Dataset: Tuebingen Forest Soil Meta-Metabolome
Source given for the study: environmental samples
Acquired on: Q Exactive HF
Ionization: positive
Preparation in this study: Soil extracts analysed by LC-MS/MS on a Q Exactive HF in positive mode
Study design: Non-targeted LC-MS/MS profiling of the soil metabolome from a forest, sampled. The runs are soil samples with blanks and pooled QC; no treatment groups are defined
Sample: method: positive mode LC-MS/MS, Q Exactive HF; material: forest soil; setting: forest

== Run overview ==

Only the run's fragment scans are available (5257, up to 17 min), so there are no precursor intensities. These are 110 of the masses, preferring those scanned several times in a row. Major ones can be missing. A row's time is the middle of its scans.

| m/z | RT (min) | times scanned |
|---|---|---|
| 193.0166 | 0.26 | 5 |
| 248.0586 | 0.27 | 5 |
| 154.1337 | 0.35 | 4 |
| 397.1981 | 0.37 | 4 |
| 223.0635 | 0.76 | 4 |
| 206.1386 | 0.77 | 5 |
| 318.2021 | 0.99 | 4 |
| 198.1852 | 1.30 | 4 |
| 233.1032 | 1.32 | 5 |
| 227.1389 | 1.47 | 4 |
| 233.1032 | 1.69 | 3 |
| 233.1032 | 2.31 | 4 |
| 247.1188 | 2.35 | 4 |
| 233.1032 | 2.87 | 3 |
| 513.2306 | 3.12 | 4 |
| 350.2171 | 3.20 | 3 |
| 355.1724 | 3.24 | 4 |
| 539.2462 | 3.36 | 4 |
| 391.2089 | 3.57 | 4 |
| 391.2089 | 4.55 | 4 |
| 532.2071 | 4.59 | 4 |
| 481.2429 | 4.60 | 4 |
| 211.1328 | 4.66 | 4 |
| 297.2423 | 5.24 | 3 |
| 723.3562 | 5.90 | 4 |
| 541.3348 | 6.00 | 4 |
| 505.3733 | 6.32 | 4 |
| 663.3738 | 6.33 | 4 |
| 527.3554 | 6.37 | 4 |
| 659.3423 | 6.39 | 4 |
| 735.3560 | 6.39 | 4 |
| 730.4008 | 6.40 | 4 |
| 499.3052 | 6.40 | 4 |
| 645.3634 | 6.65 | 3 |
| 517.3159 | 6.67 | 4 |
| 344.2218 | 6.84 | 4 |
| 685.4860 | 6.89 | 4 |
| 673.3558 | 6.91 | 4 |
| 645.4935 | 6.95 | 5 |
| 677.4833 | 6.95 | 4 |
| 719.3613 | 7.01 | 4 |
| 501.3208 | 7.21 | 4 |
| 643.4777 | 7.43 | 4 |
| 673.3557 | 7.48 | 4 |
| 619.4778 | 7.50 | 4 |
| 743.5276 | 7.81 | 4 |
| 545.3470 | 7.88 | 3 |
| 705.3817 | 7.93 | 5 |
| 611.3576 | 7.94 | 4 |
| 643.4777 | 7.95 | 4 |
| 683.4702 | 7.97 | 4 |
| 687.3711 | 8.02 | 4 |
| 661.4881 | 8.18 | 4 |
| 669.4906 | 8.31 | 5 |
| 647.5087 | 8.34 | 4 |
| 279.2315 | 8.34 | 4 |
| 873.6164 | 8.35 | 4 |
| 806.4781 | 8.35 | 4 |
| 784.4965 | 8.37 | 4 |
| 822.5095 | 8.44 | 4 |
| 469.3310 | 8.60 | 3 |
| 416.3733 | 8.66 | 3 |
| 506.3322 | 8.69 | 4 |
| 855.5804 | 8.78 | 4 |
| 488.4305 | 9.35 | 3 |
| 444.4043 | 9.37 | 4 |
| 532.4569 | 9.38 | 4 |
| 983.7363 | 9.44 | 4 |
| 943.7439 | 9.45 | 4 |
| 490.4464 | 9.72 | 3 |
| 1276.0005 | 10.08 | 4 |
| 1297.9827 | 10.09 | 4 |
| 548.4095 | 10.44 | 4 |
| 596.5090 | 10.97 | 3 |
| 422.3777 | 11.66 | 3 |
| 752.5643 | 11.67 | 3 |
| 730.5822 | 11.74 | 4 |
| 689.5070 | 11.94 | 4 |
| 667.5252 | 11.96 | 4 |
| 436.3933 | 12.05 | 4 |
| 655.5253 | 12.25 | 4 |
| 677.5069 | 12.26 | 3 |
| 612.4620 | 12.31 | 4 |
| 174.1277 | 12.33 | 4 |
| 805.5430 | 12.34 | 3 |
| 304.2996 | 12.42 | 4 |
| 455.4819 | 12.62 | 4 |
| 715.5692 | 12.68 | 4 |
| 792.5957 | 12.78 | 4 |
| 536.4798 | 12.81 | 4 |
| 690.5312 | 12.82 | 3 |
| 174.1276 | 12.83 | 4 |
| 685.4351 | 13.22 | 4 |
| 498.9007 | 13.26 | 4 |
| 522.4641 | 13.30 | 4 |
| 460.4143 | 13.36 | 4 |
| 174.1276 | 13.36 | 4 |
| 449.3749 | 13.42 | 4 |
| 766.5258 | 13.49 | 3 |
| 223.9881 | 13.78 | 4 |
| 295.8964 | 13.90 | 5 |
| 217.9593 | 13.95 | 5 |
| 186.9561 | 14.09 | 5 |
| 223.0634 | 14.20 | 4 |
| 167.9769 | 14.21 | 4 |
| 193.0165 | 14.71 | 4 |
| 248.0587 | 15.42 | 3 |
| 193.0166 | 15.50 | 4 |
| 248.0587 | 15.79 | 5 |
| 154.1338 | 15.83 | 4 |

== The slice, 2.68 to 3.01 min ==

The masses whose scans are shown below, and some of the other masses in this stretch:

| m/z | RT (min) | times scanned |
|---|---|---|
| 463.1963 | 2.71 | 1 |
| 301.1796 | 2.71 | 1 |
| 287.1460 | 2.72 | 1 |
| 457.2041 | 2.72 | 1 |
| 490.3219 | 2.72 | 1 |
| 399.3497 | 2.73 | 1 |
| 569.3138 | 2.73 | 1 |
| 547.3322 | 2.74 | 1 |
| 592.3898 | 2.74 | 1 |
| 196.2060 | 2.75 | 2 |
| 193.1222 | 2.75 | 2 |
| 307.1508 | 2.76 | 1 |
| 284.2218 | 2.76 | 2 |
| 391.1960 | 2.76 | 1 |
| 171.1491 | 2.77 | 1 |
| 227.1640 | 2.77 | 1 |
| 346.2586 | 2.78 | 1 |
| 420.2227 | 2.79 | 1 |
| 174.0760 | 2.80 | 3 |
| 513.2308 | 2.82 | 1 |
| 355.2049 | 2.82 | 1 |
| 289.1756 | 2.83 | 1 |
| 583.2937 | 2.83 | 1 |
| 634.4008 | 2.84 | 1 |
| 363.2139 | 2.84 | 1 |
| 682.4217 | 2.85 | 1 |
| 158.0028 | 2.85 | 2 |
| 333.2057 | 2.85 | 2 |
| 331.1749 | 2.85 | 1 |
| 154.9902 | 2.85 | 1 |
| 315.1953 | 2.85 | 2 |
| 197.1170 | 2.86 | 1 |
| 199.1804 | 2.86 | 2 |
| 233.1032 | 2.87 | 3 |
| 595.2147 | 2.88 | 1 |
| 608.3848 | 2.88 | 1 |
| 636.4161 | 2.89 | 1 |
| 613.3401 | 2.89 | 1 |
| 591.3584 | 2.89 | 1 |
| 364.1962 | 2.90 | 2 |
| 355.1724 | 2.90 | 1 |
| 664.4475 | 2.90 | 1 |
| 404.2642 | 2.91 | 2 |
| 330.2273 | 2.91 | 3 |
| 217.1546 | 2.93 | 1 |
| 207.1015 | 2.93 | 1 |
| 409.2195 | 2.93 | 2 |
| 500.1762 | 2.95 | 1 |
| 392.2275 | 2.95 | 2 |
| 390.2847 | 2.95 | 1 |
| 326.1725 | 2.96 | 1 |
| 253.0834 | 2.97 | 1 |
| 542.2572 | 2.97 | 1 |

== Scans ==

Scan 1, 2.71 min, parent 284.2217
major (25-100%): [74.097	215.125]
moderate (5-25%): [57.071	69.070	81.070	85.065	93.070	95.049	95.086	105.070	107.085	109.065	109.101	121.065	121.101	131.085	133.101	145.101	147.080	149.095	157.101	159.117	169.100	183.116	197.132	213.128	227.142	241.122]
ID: Best ion formula, uncertain: C16H30NO3+.
Peak assignments:
57.071 C4H9+
69.070 C5H9+
81.070 C6H9+
85.065 C5H9O+
93.070 C7H9+
95.049 C6H7O+
95.086 C7H11+
105.070 C8H9+
107.085 C8H11+
109.065 C7H9O+
109.101 C8H13+
121.065 C8H9O+
147.080 C10H11O+
149.095 C10H13O+

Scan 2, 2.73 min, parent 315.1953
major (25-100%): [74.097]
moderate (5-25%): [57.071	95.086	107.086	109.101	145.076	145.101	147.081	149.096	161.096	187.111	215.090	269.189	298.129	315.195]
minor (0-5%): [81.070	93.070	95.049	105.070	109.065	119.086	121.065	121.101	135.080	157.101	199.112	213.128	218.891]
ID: Best ion formula, uncertain: C20H27O3+. Much of the strong signal is not assigned to this ion.

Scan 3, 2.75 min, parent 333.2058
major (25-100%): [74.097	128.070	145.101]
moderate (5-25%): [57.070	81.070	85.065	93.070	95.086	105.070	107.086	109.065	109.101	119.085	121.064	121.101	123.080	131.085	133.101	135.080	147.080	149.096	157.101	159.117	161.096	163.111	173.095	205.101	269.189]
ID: C20H29O4+; most likely C20H28O4 as [M+H]+. No structure assigned.
Peak assignments:
57.070 C4H9+
81.070 C6H9+
85.065 C5H9O+
93.070 C7H9+
95.086 C7H11+
105.070 C8H9+
107.086 C8H11+
109.065 C7H9O+
109.101 C8H13+
119.085 C9H11+
121.064 C8H9O+
123.080 C8H11O+
135.080 C9H11O+
147.080 C10H11O+
149.096 C10H13O+
157.101 C12H13+
161.096 C11H13O+
163.111 C11H15O+

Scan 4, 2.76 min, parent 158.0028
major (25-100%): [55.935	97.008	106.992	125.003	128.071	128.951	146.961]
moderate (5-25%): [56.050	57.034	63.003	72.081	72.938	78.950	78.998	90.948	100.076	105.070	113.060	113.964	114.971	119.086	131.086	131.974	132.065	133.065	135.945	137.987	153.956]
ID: Not annotated.

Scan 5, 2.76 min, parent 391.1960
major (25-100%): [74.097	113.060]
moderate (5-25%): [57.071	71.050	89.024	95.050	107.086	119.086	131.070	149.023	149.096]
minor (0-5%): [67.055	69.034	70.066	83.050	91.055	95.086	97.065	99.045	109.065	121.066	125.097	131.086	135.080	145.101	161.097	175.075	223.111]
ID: Best ion formula, uncertain: C18H31O9+.
Peak assignments:
57.071 C4H9+
67.055 C5H7+
69.034 C4H5O+
71.050 C4H7O+
89.024 C3H5O3+
95.050 C6H7O+
97.065 C6H9O+
99.045 C5H7O2+
107.086 C8H11+
109.065 C7H9O+
113.060 C6H9O2+
119.086 C9H11+
131.070 C6H11O3+
149.023 C8H5O3+
149.096 C10H13O+

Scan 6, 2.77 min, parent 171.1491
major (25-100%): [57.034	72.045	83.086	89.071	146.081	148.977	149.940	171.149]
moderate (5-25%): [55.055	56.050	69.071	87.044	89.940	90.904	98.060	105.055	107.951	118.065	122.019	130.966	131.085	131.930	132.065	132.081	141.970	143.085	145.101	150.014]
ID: C9H19N2O+; most likely C9H18N2O as [M+H]+. No structure assigned.
Peak assignments:
55.055 C4H7+
56.050 C3H6N+
57.034 C3H5O+
69.071 C5H9+
72.045 C3H6NO+ loss of C6H13N
83.086 C6H11+ loss of C3H8N2O
89.071 C3H9N2O+ loss of C6H10
98.060 C5H8NO+ loss of C4H11N
171.149 C9H19N2O+ precursor

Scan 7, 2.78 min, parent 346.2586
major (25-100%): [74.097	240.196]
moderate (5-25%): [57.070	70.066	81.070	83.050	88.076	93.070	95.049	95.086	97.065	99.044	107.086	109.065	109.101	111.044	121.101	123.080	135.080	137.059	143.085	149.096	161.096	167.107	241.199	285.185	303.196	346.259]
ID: Best ion formula, uncertain: C18H36NO5+.
Peak assignments:
57.070 C4H9+
70.066 C4H8N+
74.097 C4H12N+
81.070 C6H9+
83.050 C5H7O+
88.076 C4H10NO+
93.070 C7H9+
95.049 C6H7O+
95.086 C7H11+
97.065 C6H9O+
99.044 C5H7O2+
107.086 C8H11+
109.065 C7H9O+
109.101 C8H13+
111.044 C6H7O2+
123.080 C8H11O+
135.080 C9H11O+
137.059 C8H9O2+
143.085 C11H11+
149.096 C10H13O+
161.096 C11H13O+
167.107 C10H15O2+
240.196 C14H26NO2+
346.259 C18H36NO5+ precursor

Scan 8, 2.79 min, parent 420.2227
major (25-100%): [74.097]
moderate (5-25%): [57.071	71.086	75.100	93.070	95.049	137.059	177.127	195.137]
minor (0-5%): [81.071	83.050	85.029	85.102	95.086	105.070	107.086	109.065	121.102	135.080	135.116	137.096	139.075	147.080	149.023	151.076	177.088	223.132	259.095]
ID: Fragments with one fitting formula: 95.049 C6H7O+, 93.070 C7H9+, 71.086 C5H11+.

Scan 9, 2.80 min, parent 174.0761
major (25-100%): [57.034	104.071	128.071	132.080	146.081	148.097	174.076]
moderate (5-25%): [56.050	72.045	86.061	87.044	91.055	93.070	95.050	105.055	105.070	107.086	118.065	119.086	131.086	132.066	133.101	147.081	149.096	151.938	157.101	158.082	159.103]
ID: Ion formula C7H12NO4+; adduct and structure open.

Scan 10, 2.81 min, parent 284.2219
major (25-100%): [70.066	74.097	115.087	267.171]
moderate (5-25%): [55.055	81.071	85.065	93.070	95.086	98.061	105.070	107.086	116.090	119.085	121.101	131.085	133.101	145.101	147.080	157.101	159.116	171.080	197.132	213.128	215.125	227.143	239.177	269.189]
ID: Best ion formula, uncertain: C16H30NO3+. Much of the strong signal is not assigned to this ion.

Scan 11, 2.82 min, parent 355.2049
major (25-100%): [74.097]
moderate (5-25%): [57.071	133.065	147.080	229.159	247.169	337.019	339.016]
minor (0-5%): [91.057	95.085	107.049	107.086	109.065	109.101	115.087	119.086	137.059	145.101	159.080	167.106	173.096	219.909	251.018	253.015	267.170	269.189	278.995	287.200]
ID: Fragments with one fitting formula: 147.080 C10H11O+, 133.065 C9H9O+.

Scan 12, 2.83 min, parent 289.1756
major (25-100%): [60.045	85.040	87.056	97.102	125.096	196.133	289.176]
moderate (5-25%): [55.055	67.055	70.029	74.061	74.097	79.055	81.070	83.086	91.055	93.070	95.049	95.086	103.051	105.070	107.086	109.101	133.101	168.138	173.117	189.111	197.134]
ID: Fragments with one fitting formula: 168.138 C10H18NO+, 125.096 C8H13O+, 109.101 C8H13+, 107.086 C8H11+, 103.051 C3H7N2O2+, 97.102 C7H13+, 95.086 C7H11+, 95.049 C6H7O+, 93.070 C7H9+, 91.055 C7H7+, 87.056 C3H7N2O+, 85.040 C3H5N2O+, 83.086 C6H11+, 79.055 C6H7+, 74.097 C4H12N+, 70.029 C3H4NO+, 67.055 C5H7+.

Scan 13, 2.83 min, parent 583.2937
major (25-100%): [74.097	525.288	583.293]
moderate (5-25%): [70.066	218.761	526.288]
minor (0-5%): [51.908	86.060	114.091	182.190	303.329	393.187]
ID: Fragments with one fitting formula: 114.091 C6H12NO+, 86.060 C4H8NO+, 70.066 C4H8N+. Commonly read as 70.066 (proline immonium), though other structures fit.

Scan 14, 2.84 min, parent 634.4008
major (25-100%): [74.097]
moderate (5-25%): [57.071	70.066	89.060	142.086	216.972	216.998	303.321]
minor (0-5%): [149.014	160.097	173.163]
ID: Fragments with one fitting formula: 142.086 C7H12NO2+, 74.097 C4H12N+.

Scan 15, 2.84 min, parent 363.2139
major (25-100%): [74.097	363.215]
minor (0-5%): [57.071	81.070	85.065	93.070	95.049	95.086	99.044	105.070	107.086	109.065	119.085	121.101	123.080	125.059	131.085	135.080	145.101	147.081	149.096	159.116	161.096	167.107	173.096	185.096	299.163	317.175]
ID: Fragments with one fitting formula: 149.096 C10H13O+, 135.080 C9H11O+, 123.080 C8H11O+, 119.085 C9H11+, 109.065 C7H9O+, 107.086 C8H11+, 105.070 C8H9+, 99.044 C5H7O2+, 95.086 C7H11+, 95.049 C6H7O+, 93.070 C7H9+, 85.065 C5H9O+, 81.070 C6H9+.

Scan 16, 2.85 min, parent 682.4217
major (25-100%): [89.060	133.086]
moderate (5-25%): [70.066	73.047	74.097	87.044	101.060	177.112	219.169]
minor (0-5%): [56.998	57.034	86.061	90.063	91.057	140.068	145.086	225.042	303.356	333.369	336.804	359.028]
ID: C29H64NO16+; most likely C29H60O16 as [M+NH4]+. No structure assigned.
Peak assignments:
87.044 C4H7O2+
89.060 C4H9O2+
101.060 C5H9O2+
177.112 C8H17O4+
Ranked candidates for C29H60O16 [M+NH4]+:
0.09 OCCOCCOCCOCCOCCOCCOCCOCC(O)COCCOCCOCCOCCOCCOCCO (in silico)
0.05 COC(O)COCCOCCOCCOCCOCCOCCOCCOCCOCCOCCOCCOCCOCCO
0.03 OCCOCCOCCOCCOCCOCCOCC(O)CC(O)COCCOCCOCCOCCOCCOCCO (in silico)
0.83 other

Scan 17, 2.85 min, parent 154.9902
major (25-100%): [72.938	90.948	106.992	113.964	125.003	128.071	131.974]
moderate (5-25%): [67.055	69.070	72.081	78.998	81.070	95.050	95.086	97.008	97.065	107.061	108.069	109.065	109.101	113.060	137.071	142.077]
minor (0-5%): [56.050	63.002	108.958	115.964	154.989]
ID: Reads as iron adduct ion (FeC4H7N2O+).

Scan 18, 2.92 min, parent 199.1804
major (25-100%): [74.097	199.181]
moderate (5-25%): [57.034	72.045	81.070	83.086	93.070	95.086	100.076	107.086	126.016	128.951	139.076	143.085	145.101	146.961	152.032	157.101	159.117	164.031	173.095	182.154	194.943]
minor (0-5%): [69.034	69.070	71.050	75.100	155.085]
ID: C11H23N2O+; most likely C11H22N2O as [M+H]+. No structure assigned. Likely class: Organic carbonic acids and derivatives.
Peak assignments:
57.034 C3H5O+
69.034 C4H5O+
69.070 C5H9+
71.050 C4H7O+
72.045 C3H6NO+
74.097 C4H12N+
81.070 C6H9+
83.086 C6H11+
93.070 C7H9+
95.086 C7H11+
100.076 C5H10NO+ loss of C6H13N
107.086 C8H11+
182.154 C11H20NO+ loss of NH3
199.181 C11H23N2O+ precursor
Ranked candidates for C11H22N2O [M+H]+:
0.18 3-cyclohexyl-1,1-diethylurea, CCN(CC)C(=O)NC1CCCCC1
0.82 other

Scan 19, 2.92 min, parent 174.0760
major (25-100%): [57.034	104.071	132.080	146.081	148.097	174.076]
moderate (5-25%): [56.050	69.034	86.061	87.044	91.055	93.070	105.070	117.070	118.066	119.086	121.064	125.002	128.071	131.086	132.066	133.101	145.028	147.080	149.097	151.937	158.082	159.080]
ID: Best ion formula, uncertain: C7H12NO4+.

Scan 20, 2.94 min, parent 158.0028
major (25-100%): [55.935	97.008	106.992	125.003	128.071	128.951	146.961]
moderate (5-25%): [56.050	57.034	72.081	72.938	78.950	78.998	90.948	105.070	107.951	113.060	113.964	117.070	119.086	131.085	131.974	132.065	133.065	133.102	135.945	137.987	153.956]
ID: Unknown.

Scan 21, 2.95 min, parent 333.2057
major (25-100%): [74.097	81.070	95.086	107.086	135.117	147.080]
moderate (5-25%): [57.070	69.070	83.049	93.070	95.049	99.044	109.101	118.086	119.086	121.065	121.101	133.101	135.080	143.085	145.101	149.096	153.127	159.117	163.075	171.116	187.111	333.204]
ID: C20H29O4+; most likely C20H28O4 as [M+H]+. No structure assigned.
Peak assignments:
57.070 C4H9+
69.070 C5H9+
81.070 C6H9+
83.049 C5H7O+
93.070 C7H9+
95.049 C6H7O+
95.086 C7H11+
99.044 C5H7O2+
107.086 C8H11+
109.101 C8H13+
119.086 C9H11+
121.065 C8H9O+
135.080 C9H11O+
143.085 C11H11+
147.080 C10H11O+
149.096 C10H13O+
153.127 C10H17O+
163.075 C10H11O2+
333.204 C20H29O4+ precursor

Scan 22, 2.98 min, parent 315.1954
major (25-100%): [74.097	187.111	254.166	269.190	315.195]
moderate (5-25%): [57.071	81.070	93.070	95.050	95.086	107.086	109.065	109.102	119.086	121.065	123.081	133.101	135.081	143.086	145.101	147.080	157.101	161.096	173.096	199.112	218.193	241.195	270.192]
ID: C20H27O3+; most likely C20H26O3 as [M+H]+. No structure assigned.
Peak assignments:
57.071 C4H9+
81.070 C6H9+
93.070 C7H9+
95.050 C6H7O+
95.086 C7H11+
107.086 C8H11+
109.065 C7H9O+
109.102 C8H13+
119.086 C9H11+
121.065 C8H9O+
123.081 C8H11O+
135.081 C9H11O+
143.086 C11H11+
147.080 C10H11O+
157.101 C12H13+
161.096 C11H13O+
173.096 C12H13O+
187.111 C13H15O+
199.112 C14H15O+
241.195 C18H25+ loss of C2H2O3
254.166 C18H22O+•
269.190 C19H25O+ loss of CH2O2
315.195 C20H27O3+ precursor

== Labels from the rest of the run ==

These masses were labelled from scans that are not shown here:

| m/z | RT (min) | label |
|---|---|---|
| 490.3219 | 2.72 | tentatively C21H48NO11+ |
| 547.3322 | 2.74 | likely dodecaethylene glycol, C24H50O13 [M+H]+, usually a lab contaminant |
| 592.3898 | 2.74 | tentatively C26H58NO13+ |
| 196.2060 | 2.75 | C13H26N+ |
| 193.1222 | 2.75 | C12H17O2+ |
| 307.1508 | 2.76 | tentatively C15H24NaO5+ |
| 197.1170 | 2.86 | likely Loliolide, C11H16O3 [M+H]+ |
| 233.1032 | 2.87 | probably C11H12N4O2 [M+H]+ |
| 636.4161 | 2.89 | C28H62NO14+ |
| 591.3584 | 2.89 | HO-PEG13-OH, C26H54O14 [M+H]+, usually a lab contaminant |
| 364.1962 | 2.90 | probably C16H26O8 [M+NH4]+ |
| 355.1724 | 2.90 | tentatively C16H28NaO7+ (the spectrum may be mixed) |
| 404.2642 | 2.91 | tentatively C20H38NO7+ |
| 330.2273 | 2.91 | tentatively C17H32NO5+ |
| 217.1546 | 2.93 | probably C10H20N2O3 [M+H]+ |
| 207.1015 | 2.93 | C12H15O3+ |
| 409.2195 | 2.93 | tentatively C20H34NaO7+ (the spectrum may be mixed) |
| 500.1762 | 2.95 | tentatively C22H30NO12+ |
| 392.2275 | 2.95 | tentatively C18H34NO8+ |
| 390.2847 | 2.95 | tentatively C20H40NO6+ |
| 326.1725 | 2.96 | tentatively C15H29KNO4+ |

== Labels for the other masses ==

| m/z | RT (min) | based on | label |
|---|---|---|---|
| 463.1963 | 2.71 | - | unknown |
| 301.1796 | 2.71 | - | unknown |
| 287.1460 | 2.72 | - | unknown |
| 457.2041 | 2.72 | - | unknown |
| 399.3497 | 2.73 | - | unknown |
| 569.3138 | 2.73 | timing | probably [M+Na]+ of the molecule that gives 547.3322 (likely dodecaethylene glycol), usually a lab contaminant |
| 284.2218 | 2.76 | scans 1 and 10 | tentatively C16H30NO3+ |
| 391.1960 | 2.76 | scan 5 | tentatively C18H31O9+ |
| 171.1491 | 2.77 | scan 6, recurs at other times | probably C9H18N2O [M+H]+ (perhaps background, or a peak's tail) |
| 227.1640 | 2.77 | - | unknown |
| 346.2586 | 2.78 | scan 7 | tentatively C18H36NO5+ |
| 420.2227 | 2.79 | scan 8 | unknown |
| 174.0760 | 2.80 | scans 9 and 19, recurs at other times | probably C7H12NO4+ (perhaps background, or a peak's tail) |
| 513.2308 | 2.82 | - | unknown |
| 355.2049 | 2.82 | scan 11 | unknown |
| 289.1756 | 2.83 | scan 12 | unknown |
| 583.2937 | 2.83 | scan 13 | unknown |
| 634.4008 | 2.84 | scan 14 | unknown |
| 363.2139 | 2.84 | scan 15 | unknown |
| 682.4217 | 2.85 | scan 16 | probably C29H60O16 [M+NH4]+ |
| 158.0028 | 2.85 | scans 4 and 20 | unknown |
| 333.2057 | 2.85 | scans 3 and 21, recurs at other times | probably C20H28O4 [M+H]+ (perhaps background, or a peak's tail) |
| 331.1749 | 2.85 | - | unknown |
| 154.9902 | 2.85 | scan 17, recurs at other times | probably an iron adduct ion (perhaps background, or a peak's tail) |
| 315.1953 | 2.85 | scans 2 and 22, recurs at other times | probably C20H26O3 [M+H]+ (perhaps background, or a peak's tail) |
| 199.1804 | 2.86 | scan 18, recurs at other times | probably C11H22N2O [M+H]+ (perhaps background, or a peak's tail) |
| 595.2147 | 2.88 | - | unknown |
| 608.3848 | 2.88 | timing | probably [M+NH4]+ of the molecule that gives 591.3584 (HO-PEG13-OH), usually a lab contaminant |
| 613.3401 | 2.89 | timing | probably [M+Na]+ of the molecule that gives 591.3584 (HO-PEG13-OH), usually a lab contaminant |
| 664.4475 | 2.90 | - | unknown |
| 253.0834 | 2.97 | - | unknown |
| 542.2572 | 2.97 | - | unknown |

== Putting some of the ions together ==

- At 2.74 min, 2 masses probably come from one molecule, likely dodecaethylene glycol (C24H50O13), usually a lab contaminant: 547.3322 [M+H]+ and 569.3138 [M+Na]+.
- At 2.89 min, 3 masses probably come from one molecule, HO-PEG13-OH (C26H54O14), usually a lab contaminant: 591.3584 [M+H]+, 613.3401 [M+Na]+ and 608.3848 [M+NH4]+.